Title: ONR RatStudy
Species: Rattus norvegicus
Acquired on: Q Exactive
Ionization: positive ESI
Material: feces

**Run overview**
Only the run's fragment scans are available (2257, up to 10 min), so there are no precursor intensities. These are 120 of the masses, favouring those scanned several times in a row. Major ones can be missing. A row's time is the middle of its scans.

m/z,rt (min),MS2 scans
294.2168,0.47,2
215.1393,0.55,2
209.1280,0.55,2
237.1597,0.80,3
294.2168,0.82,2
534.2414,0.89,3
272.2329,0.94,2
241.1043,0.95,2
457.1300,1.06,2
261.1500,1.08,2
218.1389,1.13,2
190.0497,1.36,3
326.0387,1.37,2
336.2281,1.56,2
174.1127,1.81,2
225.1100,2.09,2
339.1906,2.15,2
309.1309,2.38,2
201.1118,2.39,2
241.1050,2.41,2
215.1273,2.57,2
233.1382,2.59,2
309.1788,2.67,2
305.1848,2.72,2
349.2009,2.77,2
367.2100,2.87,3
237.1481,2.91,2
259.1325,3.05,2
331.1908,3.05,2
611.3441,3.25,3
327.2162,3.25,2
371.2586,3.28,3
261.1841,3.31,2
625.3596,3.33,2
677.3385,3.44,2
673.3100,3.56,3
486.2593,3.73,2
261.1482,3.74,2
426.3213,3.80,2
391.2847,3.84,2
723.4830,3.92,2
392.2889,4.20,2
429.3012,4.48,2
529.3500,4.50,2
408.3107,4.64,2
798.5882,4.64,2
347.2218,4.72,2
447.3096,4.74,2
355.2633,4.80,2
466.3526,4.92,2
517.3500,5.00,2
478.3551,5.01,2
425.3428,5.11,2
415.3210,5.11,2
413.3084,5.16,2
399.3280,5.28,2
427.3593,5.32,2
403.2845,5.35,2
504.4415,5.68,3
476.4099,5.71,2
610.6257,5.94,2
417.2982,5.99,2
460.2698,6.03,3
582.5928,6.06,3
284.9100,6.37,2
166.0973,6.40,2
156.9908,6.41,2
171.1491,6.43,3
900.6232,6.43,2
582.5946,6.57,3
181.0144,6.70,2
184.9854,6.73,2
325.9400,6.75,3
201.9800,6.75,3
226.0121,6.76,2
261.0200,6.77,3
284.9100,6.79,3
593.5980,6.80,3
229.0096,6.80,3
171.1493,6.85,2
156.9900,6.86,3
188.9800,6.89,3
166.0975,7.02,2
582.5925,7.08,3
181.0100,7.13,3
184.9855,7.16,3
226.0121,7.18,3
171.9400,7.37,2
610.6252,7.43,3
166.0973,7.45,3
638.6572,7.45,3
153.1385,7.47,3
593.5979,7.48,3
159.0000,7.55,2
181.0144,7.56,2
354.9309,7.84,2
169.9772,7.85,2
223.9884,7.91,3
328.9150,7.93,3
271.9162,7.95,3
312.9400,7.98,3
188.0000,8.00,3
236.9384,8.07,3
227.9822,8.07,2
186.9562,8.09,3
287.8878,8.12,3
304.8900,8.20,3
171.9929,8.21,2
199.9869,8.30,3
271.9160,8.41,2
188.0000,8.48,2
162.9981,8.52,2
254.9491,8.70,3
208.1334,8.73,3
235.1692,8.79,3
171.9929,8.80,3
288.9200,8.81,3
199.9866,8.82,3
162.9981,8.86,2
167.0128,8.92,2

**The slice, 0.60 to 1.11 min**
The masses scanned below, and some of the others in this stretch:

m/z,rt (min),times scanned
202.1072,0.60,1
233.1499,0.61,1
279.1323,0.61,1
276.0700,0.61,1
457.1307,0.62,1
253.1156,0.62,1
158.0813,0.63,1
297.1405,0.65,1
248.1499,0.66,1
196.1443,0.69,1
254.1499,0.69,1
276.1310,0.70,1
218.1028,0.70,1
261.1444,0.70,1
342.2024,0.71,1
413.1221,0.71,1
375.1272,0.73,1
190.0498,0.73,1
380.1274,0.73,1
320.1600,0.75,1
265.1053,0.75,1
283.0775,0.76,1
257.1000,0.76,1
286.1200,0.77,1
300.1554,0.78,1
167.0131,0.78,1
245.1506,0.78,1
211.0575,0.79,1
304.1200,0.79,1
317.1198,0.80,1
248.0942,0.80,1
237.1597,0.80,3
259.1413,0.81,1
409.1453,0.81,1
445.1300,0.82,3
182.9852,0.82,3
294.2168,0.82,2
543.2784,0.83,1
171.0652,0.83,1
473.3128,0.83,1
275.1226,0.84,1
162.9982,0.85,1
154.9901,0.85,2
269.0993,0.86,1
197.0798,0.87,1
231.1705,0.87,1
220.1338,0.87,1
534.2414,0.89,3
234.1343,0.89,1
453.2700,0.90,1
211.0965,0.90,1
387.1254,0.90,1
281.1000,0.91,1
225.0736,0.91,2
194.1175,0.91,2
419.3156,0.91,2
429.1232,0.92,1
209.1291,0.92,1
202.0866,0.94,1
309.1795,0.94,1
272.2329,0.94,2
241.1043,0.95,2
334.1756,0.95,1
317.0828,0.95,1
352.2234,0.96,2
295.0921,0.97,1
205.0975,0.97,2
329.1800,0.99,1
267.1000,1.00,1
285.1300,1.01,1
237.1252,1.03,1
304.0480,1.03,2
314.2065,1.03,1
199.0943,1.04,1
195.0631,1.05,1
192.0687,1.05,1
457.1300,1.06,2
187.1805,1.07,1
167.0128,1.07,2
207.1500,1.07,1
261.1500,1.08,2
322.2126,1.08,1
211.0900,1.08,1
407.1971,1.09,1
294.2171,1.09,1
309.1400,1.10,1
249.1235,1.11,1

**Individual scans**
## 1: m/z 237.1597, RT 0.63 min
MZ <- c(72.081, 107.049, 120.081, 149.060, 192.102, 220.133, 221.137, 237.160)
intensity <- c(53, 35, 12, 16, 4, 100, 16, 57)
The ion is C13H21N2O2+.
Annotated peaks: 237.160 C13H21N2O2+ precursor; 220.133 C13H18NO2+ (loss of NH3); 149.060 C9H9O2+ (loss of C4H12N2); 120.081 C8H10N+ (loss of C5H11NO2); 107.049 C7H7O+ (loss of C6H14N2O); 72.081 C4H10N+ (loss of C9H11NO2)

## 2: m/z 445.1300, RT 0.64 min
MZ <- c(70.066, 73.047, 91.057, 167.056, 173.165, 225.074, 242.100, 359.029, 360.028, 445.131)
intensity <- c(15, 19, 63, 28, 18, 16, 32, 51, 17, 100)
Reads as metal adduct ion.

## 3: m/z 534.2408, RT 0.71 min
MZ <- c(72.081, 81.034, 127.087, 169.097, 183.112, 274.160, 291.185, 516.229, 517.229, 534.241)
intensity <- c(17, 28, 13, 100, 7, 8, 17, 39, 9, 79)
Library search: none. No confident formula. Mass differences fit H2O to 516.229. Fragments with one fitting formula: 127.087 C6H11N2O+, 72.081 C4H10N+.

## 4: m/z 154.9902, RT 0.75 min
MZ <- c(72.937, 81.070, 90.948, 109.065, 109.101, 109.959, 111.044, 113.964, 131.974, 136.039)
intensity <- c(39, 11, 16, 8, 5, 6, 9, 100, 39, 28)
Probably not a sample metabolite as such: iron adduct ion, FeC4H7N2O+.

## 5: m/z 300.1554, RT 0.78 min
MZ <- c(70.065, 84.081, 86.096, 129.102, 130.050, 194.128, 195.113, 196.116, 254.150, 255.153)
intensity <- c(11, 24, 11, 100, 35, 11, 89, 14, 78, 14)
Ion C13H22N3O5+, likely [M+H]+ of C13H21N3O5; structure open.
Annotated peaks: 254.150 C12H20N3O3+ (loss of CH2O2); 195.113 C10H15N2O2+ (loss of C3H7NO3); 194.128 C10H16N3O+ (loss of C3H6O4); 130.050 C5H8NO3+ (loss of C8H14N2O2); 129.102 C6H13N2O+ (loss of C7H9NO4); 86.096 C5H12N+; 84.081 C5H10N+; 70.065 C4H8N+
Structure candidates for C13H21N3O5 [M+H]+, most likely first: CC(=O)NC(CCC(=O)NC1CCCCNC1=O)C(=O)O (in silico) (0.14); CC(=O)NC(CCCCN)C(=O)N1C(=O)CCC1C(=O)O (in silico) (0.03); CC(=O)NCCCCC(NC(=O)C1CCC(=O)N1)C(=O)O (in silico) (0.03); not listed (0.80)

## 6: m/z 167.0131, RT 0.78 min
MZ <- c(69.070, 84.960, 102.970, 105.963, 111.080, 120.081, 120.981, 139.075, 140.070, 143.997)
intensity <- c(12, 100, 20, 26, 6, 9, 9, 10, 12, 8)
Reads as inorganic or metal-containing ion. This scan alone may not settle the call.

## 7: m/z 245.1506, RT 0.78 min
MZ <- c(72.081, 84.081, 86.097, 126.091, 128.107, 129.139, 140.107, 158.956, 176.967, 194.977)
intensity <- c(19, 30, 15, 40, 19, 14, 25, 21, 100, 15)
Ion formula probably C11H21N2O4+. This scan alone may not settle the call. Some main peaks are unassigned, so the spectrum may be mixed.

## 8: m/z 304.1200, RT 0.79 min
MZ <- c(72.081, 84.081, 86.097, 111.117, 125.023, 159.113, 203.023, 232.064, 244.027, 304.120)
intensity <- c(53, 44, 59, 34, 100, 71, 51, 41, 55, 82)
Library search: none. No confident formula. Fragments with one fitting formula: 111.117 C8H15+, 86.097 C5H12N+, 84.081 C5H10N+, 72.081 C4H10N+.

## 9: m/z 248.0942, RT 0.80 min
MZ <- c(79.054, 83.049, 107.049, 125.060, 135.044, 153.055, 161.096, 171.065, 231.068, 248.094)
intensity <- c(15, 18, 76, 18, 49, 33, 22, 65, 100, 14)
The ion is C10H18NO4S+.
Annotated peaks: 248.094 C10H18NO4S+ precursor; 231.068 C10H15O4S+ (loss of NH3); 171.065 C8H11O4+ (loss of C2H7NS); 153.055 C8H9O3+; 135.044 C8H7O2+; 125.060 C7H9O2+ (loss of C3H9NO2S); 107.049 C7H7O+; 83.049 C5H7O+ (loss of C5H11NO3S); 79.054 C6H7+ (loss of C4H11NO4S)

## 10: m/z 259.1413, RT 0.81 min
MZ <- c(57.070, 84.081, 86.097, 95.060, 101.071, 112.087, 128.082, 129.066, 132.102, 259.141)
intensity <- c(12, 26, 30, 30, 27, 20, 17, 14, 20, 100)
Ion C13H20N2NaO2+, likely [M+Na]+ of C13H20N2O2; structure open. Likely class: Benzene and substituted derivatives. This ion alone may not settle the call.
Annotated peaks: 259.141 C13H20N2NaO2+ precursor; 132.102 C6H14NO2+ (loss of C7H6NNa); 129.066 C5H9N2O2+ (loss of C8H11Na); 101.071 C4H9N2O+ (loss of C9H11NaO); 95.060 C5H7N2+ (loss of C8H13NaO2); 86.097 C5H12N+ (loss of C8H8NNaO2); 84.081 C5H10N+ (loss of C8H10NNaO2); 57.070 C4H9+

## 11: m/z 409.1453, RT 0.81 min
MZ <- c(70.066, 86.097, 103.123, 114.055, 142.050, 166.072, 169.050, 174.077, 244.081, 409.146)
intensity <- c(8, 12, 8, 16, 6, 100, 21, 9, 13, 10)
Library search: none. No confident formula. Fragments with one fitting formula: 142.050 C6H8NO3+, 114.055 C5H8NO2+, 103.123 C5H15N2+, 86.097 C5H12N+, 70.066 C4H8N+.

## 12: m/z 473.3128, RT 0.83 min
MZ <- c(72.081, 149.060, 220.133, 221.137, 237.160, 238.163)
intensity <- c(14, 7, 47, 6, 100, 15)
Appears at about the same time as scan 10, and together they fit one molecule, C13H20N2O2, as [M+Na]+ there and [2M+H]+ here. That would make the ion C26H41N4O4+.
Annotated peaks: 237.160 C13H21N2O2+; 220.133 C13H18NO2+; 149.060 C9H9O2+; 72.081 C4H10N+

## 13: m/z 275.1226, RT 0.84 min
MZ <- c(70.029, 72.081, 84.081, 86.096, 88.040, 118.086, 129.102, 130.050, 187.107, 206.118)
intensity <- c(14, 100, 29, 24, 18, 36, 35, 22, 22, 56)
Ion formula probably C11H19N2O6+. Likely class: Carboxylic acids and derivatives.
Annotated peaks: 187.107 C8H15N2O3+ (loss of C3H4O3); 130.050 C5H8NO3+ (loss of C6H11NO3); 129.102 C6H13N2O+ (loss of C5H6O5); 118.086 C5H12NO2+ (loss of C6H7NO4); 88.040 C3H6NO2+ (loss of C8H13NO4); 86.096 C5H12N+ (loss of C6H7NO6); 84.081 C5H10N+ (loss of C6H9NO6); 72.081 C4H10N+; 70.029 C3H4NO+

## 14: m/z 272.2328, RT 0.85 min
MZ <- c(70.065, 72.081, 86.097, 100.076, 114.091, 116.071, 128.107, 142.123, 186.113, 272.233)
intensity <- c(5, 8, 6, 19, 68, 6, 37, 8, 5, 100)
The ion is C14H30N3O2+.
Annotated peaks: 272.233 C14H30N3O2+ precursor; 142.123 C8H16NO+ (loss of C6H14N2O); 128.107 C7H14NO+ (loss of C7H16N2O); 116.071 C5H10NO2+ (loss of C9H20N2); 114.091 C6H12NO+ (loss of C8H18N2O); 100.076 C5H10NO+ (loss of C9H20N2O); 86.097 C5H12N+ (loss of C9H18N2O2); 72.081 C4H10N+; 70.065 C4H8N+

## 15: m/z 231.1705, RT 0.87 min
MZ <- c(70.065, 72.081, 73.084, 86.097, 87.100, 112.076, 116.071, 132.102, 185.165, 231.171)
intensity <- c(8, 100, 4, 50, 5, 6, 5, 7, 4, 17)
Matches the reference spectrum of ValylIsoleucine. Formula C11H22N2O3, ion [M+H]+, structure CCC(C)C(NC(=O)C(N)C(C)C)C(=O)O. Isomers are not excluded. Class: Organic acids and derivatives > Carboxylic acids and derivatives.
Annotated peaks: 231.171 C11H23N2O3+ precursor; 185.165 C10H21N2O+ (loss of CH2O2); 132.102 C6H14NO2+ (loss of C5H9NO); 116.071 C5H10NO2+ (loss of C6H13NO); 86.097 C5H12N+ (loss of C6H11NO3); 72.081 C4H10N+ (loss of C7H13NO3); 70.065 C4H8N+ (loss of C7H15NO3)

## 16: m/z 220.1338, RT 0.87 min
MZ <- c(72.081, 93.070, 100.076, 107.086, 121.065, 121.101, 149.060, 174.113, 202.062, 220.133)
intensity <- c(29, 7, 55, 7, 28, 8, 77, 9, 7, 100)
Ion C13H18NO2+, likely [M+H]+ of C13H17NO2; structure open.
Annotated peaks: 220.133 C13H18NO2+ precursor; 149.060 C9H9O2+ (loss of C4H9N); 121.065 C8H9O+ (loss of C5H9NO); 107.086 C8H11+ (loss of C5H7NO2); 100.076 C5H10NO+ (loss of C8H8O); 93.070 C7H9+ (loss of C6H9NO2); 72.081 C4H10N+ (loss of C9H8O2)

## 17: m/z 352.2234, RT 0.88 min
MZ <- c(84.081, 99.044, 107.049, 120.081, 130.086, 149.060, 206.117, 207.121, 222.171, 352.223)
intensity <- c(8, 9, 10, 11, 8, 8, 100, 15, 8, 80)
Formula only (level 4): C18H29N3O4, [M+H]+.
Annotated peaks: 352.223 C18H30N3O4+ precursor; 222.171 C10H24NO4+ (loss of C8H6N2); 206.117 C12H16NO2+ (loss of C6H14N2O2); 149.060 C9H9O2+; 130.086 C6H12NO2+; 120.081 C8H10N+; 107.049 C7H7O+; 99.044 C5H7O2+; 84.081 C5H10N+

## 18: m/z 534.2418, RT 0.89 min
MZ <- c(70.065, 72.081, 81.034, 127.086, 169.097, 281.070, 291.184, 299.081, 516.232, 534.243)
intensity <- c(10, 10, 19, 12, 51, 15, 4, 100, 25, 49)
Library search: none. Tentative formulas, best first: C30H36N3O4S+ 0.21. Mass differences fit H2O to 516.232. Fragments with one fitting formula: 72.081 C4H10N+, 70.065 C4H8N+.

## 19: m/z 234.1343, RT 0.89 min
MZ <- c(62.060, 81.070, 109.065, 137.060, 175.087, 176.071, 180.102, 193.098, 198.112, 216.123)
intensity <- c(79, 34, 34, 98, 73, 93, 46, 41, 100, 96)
Ion C10H20NO5+, likely [M+H]+ of C10H19NO5; structure open.
Annotated peaks: 216.123 C10H18NO4+ (loss of H2O); 198.112 C10H16NO3+ (loss of 2 H2O); 180.102 C10H14NO2+ (loss of 3 H2O); 137.060 C8H9O2+; 109.065 C7H9O+; 81.070 C6H9+ (loss of C4H11NO5); 62.060 C2H8NO+ (loss of C8H12O4)

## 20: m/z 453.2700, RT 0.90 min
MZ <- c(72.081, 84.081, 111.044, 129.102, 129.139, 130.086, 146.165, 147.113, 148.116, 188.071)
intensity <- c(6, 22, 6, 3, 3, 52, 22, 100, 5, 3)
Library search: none. Tentative formulas, best first: C22H37N4O6+ 0.10. Fragments with one fitting formula: 146.165 C7H20N3+, 84.081 C5H10N+, 72.081 C4H10N+.

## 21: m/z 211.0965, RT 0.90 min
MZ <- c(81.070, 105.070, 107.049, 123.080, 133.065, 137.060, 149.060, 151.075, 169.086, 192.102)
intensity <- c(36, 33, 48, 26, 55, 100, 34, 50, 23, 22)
Best formula C11H14O4 as [M+H]+; not identified further.
Annotated peaks: 169.086 C9H13O3+ (loss of C2H2O); 151.075 C9H11O2+ (loss of C2H4O2); 149.060 C9H9O2+ (loss of C2H6O2); 137.060 C8H9O2+ (loss of C3H6O2); 133.065 C9H9O+ (loss of C2H6O3); 123.080 C8H11O+ (loss of C3H4O3); 107.049 C7H7O+ (loss of C4H8O3); 105.070 C8H9+ (loss of C3H6O4); 81.070 C6H9+ (loss of C5H6O4)

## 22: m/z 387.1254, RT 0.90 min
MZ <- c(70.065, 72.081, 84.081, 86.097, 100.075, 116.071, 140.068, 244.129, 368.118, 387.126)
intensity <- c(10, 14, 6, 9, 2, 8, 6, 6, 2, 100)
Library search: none. No confident formula. Fragments with one fitting formula: 116.071 C5H10NO2+, 86.097 C5H12N+, 84.081 C5H10N+, 72.081 C4H10N+, 70.065 C4H8N+.

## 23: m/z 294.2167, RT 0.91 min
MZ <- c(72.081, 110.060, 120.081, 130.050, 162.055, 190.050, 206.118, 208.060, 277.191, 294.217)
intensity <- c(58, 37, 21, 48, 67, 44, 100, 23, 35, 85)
Ion formula probably C14H29N3NaO2+. This ion alone may not settle the call.

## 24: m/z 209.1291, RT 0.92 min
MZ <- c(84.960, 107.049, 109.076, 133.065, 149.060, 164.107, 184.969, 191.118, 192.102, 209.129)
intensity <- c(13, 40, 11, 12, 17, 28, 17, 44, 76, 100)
Ion formula probably C11H17N2O2+.
Annotated peaks: 209.129 C11H17N2O2+ precursor; 192.102 C11H14NO2+ (loss of NH3); 191.118 C11H15N2O+ (loss of H2O); 164.107 C10H14NO+ (loss of CH3NO); 149.060 C9H9O2+ (loss of C2H8N2); 133.065 C9H9O+ (loss of C2H8N2O); 109.076 C6H9N2+ (loss of C5H8O2); 107.049 C7H7O+ (loss of C4H10N2O)

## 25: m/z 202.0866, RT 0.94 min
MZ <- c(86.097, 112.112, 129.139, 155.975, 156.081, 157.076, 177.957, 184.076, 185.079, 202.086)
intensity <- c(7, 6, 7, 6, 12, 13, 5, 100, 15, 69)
Formula C12H11NO2 ([M+H]+), rings plus double bonds: 8. No structure assigned.
Annotated peaks: 202.086 C12H12NO2+ precursor; 184.076 C12H10NO+ (loss of H2O); 156.081 C11H10N+ (loss of CH2O2)

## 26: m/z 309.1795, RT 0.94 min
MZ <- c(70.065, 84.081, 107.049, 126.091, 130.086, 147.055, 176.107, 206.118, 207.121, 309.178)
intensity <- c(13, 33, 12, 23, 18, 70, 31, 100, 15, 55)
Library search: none. Tentative formulas, best first: C16H25N2O4+ 0.77. If right, neutral C16H24N2O4, [M+H]+. If C16H25N2O4+: fragment formulas: 206.118 C12H16NO2+, 176.107 C11H14NO+, 147.055 C8H7N2O+, 130.086 C6H12NO2+, 126.091 C7H12NO+, 107.049 C7H7O+, 84.081 C5H10N+, 70.065 C4H8N+.

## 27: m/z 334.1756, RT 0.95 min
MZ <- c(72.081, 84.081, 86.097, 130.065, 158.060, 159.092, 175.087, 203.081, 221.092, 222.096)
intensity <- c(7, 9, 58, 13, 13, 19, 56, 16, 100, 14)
Ion C17H24N3O4+, likely [M+H]+ of C17H23N3O4; structure open.
Annotated peaks: 221.092 C11H13N2O3+ (loss of C6H11NO); 203.081 C11H11N2O2+ (loss of C6H13NO2); 175.087 C10H11N2O+ (loss of C7H13NO3); 159.092 C10H11N2+ (loss of C7H13NO4); 158.060 C10H8NO+ (loss of C7H16N2O3); 130.065 C9H8N+; 86.097 C5H12N+; 84.081 C5H10N+; 72.081 C4H10N+
Structure candidates for C17H23N3O4 [M+H]+, most likely first: CC(C)CC(N)C(=O)NC(CC1C(=O)Nc2ccccc21)C(=O)O (in silico) (0.11); not listed (0.89)

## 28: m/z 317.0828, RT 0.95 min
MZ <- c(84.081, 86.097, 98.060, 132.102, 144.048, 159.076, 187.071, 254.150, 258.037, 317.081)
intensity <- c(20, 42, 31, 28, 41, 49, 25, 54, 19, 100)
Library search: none. No confident formula. Fragments with one fitting formula: 86.097 C5H12N+, 84.081 C5H10N+.

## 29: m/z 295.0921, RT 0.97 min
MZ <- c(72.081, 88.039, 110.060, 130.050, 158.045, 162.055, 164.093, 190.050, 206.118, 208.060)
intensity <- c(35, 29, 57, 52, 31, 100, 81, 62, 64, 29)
Ion C13H15N2O6+, likely [M+H]+ of C13H14N2O6; structure open.
Annotated peaks: 208.060 C10H10NO4+ (loss of C3H5NO2); 190.050 C10H8NO3+ (loss of C3H7NO3); 162.055 C9H8NO2+ (loss of C4H7NO4); 158.045 C6H8NO4+ (loss of C7H7NO2); 130.050 C5H8NO3+ (loss of C8H7NO3); 110.060 C6H8NO+ (loss of C7H7NO5); 88.039 C3H6NO2+; 72.081 C4H10N+
Structure candidates for C13H14N2O6 [M+H]+, most likely first: CC(=O)NC(CC(=O)c1cc(O)ccc1NC=O)C(=O)O (in silico) (0.14); not listed (0.86)

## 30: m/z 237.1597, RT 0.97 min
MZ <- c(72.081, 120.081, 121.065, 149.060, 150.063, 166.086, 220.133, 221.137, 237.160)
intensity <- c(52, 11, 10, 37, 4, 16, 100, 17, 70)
Comes out with scan 10, and together they fit one molecule, C13H20N2O2, as [M+Na]+ there and [M+H]+ here. The ion is then C13H21N2O2+.
Annotated peaks: 237.160 C13H21N2O2+ precursor; 220.133 C13H18NO2+ (loss of NH3); 166.086 C9H12NO2+ (loss of C4H9N); 149.060 C9H9O2+ (loss of C4H12N2); 121.065 C8H9O+ (loss of C5H12N2O); 120.081 C8H10N+ (loss of C5H11NO2); 72.081 C4H10N+ (loss of C9H11NO2)
Structure candidates for C13H20N2O2 [M+H]+, most likely first: N-(4-aminobutyl)-3-(2-hydroxyphenyl)propanamide, NCCCCNC(=O)CCc1ccccc1O (0.10); N-(4-aminobutyl)-3-(4-hydroxyphenyl)propanimidic acid, NCCCCNC(=O)CCc1ccc(O)cc1 (0.08); NCCCCNC(=O)CCc1cccc(O)c1 (in silico) (0.03); not listed (0.79)

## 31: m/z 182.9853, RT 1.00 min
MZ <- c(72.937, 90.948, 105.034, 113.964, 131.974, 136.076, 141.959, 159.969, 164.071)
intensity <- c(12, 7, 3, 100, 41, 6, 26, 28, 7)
Reads as inorganic or metal-containing ion.

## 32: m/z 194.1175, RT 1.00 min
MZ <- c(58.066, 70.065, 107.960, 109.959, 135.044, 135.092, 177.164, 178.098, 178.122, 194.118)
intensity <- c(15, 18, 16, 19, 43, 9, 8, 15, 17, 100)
Ion C11H16NO2+, likely [M+H]+ of C11H15NO2; structure open.
Annotated peaks: 194.118 C11H16NO2+ precursor; 178.098 C11H14O2+•; 135.044 C8H7O2+ (loss of C3H9N); 70.065 C4H8N+ (loss of C7H8O2); 58.066 C3H8N+ (loss of C8H8O2)

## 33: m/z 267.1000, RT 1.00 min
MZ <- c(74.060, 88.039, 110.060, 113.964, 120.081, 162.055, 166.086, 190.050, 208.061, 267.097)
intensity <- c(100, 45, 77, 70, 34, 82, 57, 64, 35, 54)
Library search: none. Tentative formulas, best first: C9H19N2O5S+ 0.78. If right, neutral C9H18N2O5S, [M+H]+. If C9H19N2O5S+: fragments: 166.086 C9H12NO2+, 162.055 C9H8NO2+, 120.081 C8H10N+, 113.964 C3NO2S+, 110.060 C6H8NO+, 88.039 C3H6NO2+, 74.060 C3H8NO+.

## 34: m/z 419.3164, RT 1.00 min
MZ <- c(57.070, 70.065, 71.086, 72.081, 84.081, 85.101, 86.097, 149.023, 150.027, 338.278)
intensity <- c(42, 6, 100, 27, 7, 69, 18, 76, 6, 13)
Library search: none. No confident formula. Fragments with one fitting formula: 86.097 C5H12N+, 85.101 C6H13+, 84.081 C5H10N+, 72.081 C4H10N+, 71.086 C5H11+, 70.065 C4H8N+, 57.070 C4H9+.

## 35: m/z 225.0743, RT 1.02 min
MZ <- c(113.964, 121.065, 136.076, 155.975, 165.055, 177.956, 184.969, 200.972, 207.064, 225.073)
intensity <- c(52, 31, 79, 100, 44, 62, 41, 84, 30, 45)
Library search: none. No confident formula. Mass differences fit H2O to 207.064.

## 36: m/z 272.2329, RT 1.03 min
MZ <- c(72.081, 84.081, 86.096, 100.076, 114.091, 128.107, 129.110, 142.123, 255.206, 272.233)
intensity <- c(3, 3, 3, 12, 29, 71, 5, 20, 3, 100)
The ion is C14H30N3O2+.
Annotated peaks: 272.233 C14H30N3O2+ precursor; 255.206 C14H27N2O2+ (loss of NH3); 142.123 C8H16NO+ (loss of C6H14N2O); 128.107 C7H14NO+ (loss of C7H16N2O); 114.091 C6H12NO+ (loss of C8H18N2O); 100.076 C5H10NO+ (loss of C9H20N2O); 86.096 C5H12N+ (loss of C9H18N2O2); 72.081 C4H10N+

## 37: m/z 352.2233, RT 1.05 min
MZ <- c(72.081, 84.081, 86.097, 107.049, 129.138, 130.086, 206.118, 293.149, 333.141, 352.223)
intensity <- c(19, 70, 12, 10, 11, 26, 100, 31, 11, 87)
Ion formula probably C18H30N3O4+. This spectrum alone may not be enough to confirm it.
Annotated peaks: 352.223 C18H30N3O4+ precursor; 293.149 C15H21N2O4+ (loss of C3H9N); 206.118 C12H16NO2+ (loss of C6H14N2O2); 130.086 C6H12NO2+; 129.138 C7H17N2+; 107.049 C7H7O+; 86.097 C5H12N+; 84.081 C5H10N+; 72.081 C4H10N+
Structure candidates for C18H29N3O4 [M+H]+, most likely first: CC(=O)NCCCCNCCCNC(=O)CCc1ccc(O)c(O)c1 (in silico) (0.10); CC(=O)NCCCNCCCCNC(=O)CCc1ccc(O)c(O)c1 (in silico) (0.04); not listed (0.86)

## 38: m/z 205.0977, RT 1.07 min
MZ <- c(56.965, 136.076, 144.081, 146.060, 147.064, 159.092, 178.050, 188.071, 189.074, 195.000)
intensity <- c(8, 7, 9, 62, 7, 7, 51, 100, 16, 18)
Ion C11H13N2O2+, likely [M+H]+ of C11H12N2O2; structure open. This scan alone may not settle the call.
Annotated peaks: 188.071 C11H10NO2+ (loss of NH3); 159.092 C10H11N2+ (loss of CH2O2); 146.060 C9H8NO+ (loss of C2H5NO); 144.081 C10H10N+ (loss of CH3NO2); 136.076 C8H10NO+ (loss of C3H3NO)
Structure candidates for C11H12N2O2 [M+H]+, most likely first: Tryptophan, NC(Cc1c[nH]c2ccccc12)C(=O)O (0.21); 2-(1H-indol-3-ylmethylamino)acetic acid, O=C(O)CNCc1c[nH]c2ccccc12 (0.03); not listed (0.76)

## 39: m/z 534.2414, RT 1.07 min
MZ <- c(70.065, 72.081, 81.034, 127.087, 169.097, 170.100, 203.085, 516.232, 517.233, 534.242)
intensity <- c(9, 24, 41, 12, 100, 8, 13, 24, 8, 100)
Ion formula probably C21H36N5O11+. This spectrum alone may not be enough to confirm it.
Annotated peaks: 534.242 C21H36N5O11+ precursor; 516.232 C21H34N5O10+ (loss of H2O); 203.085 C16H11+; 169.097 C8H13N2O2+; 127.087 C6H11N2O+; 81.034 C5H5O+; 72.081 C4H10N+; 70.065 C4H8N+

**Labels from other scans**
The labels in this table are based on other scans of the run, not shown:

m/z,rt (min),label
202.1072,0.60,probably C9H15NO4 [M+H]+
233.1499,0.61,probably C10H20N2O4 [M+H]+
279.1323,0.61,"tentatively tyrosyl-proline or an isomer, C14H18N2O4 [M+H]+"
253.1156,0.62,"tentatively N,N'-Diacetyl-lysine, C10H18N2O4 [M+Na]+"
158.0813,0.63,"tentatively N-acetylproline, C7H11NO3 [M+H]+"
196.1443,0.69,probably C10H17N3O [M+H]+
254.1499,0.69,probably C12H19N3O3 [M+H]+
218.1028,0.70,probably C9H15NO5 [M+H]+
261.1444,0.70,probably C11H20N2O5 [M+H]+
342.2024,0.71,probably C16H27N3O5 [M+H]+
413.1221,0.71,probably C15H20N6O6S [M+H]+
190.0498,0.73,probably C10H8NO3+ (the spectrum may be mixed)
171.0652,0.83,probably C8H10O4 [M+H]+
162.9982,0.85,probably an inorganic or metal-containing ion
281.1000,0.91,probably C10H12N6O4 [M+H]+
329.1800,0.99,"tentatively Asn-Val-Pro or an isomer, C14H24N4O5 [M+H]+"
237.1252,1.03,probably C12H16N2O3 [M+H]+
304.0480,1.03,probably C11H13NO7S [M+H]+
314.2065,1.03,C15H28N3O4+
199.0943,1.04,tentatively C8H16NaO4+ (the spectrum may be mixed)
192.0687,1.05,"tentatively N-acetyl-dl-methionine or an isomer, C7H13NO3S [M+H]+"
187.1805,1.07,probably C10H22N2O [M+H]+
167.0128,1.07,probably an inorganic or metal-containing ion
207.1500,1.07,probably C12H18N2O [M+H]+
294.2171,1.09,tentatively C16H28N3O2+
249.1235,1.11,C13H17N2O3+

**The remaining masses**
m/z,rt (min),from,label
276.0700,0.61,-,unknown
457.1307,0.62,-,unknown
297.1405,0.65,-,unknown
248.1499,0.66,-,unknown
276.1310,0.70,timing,probably [M+Na]+ of the molecule that gives 254.1499 (C12H19N3O3)
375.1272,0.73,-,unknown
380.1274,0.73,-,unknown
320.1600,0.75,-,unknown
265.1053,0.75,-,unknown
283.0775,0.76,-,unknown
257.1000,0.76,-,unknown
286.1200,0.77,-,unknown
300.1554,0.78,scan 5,probably C13H21N3O5 [M+H]+
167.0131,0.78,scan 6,probably an inorganic or metal-containing ion
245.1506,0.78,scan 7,tentatively C11H21N2O4+ (the spectrum may be mixed)
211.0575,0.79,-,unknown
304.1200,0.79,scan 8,unknown
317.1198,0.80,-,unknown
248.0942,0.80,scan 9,C10H18NO4S+
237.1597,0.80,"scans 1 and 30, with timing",probably [M+NH4]+ of the molecule that gives 220.1338 (C13H17NO2)
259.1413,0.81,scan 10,probably C13H20N2O2 [M+Na]+
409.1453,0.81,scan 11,unknown
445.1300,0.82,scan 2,probably a metal adduct ion
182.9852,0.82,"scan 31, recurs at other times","probably an inorganic or metal-containing ion (perhaps background, or a peak's tail)"
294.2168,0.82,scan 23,tentatively C14H29N3NaO2+
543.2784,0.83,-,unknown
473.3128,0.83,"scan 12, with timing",probably [2M+H]+ of the molecule that gives 259.1413 (C13H20N2O2)
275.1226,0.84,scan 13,tentatively C11H19N2O6+
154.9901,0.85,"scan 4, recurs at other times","probably an iron adduct ion (perhaps background, or a peak's tail)"
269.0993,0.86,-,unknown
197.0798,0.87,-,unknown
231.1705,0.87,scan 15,"putatively ValylIsoleucine or an isomer, C11H22N2O3 [M+H]+"
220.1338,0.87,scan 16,probably C13H17NO2 [M+H]+
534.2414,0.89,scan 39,tentatively C21H36N5O11+
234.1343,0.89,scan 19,probably C10H19NO5 [M+H]+
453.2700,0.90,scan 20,unknown
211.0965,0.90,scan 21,probably C11H14O4 [M+H]+
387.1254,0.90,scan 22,unknown
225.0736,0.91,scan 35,unknown
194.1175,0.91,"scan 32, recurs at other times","probably C11H15NO2 [M+H]+ (perhaps background, or a peak's tail)"
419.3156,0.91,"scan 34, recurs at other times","unknown (perhaps background, or a peak's tail)"
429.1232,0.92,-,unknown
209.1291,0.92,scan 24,tentatively C11H17N2O2+
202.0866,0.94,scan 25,probably C12H11NO2 [M+H]+
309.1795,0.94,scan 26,unknown
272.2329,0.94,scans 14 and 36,C14H30N3O2+
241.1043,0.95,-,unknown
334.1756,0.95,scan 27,probably C17H23N3O4 [M+H]+
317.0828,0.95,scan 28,unknown
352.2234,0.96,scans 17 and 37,probably C18H29N3O4 [M+H]+
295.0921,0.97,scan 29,probably C13H14N2O6 [M+H]+
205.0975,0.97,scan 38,probably C11H12N2O2 [M+H]+
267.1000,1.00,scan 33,unknown
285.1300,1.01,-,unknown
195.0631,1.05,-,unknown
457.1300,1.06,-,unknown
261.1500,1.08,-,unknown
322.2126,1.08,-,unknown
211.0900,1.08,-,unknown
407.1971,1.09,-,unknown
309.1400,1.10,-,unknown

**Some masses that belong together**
- At 0.69 min, 2 masses probably come from one molecule, C12H19N3O3: 254.1499 [M+H]+ and 276.1310 [M+Na]+.
- At 0.81 min, 2 masses probably come from one molecule, C13H20N2O2: 259.1413 [M+Na]+ and 473.3128 [2M+H]+.
- At 0.87 min, 2 masses probably come from one molecule, C13H17NO2: 220.1338 [M+H]+ and 237.1597 [M+NH4]+.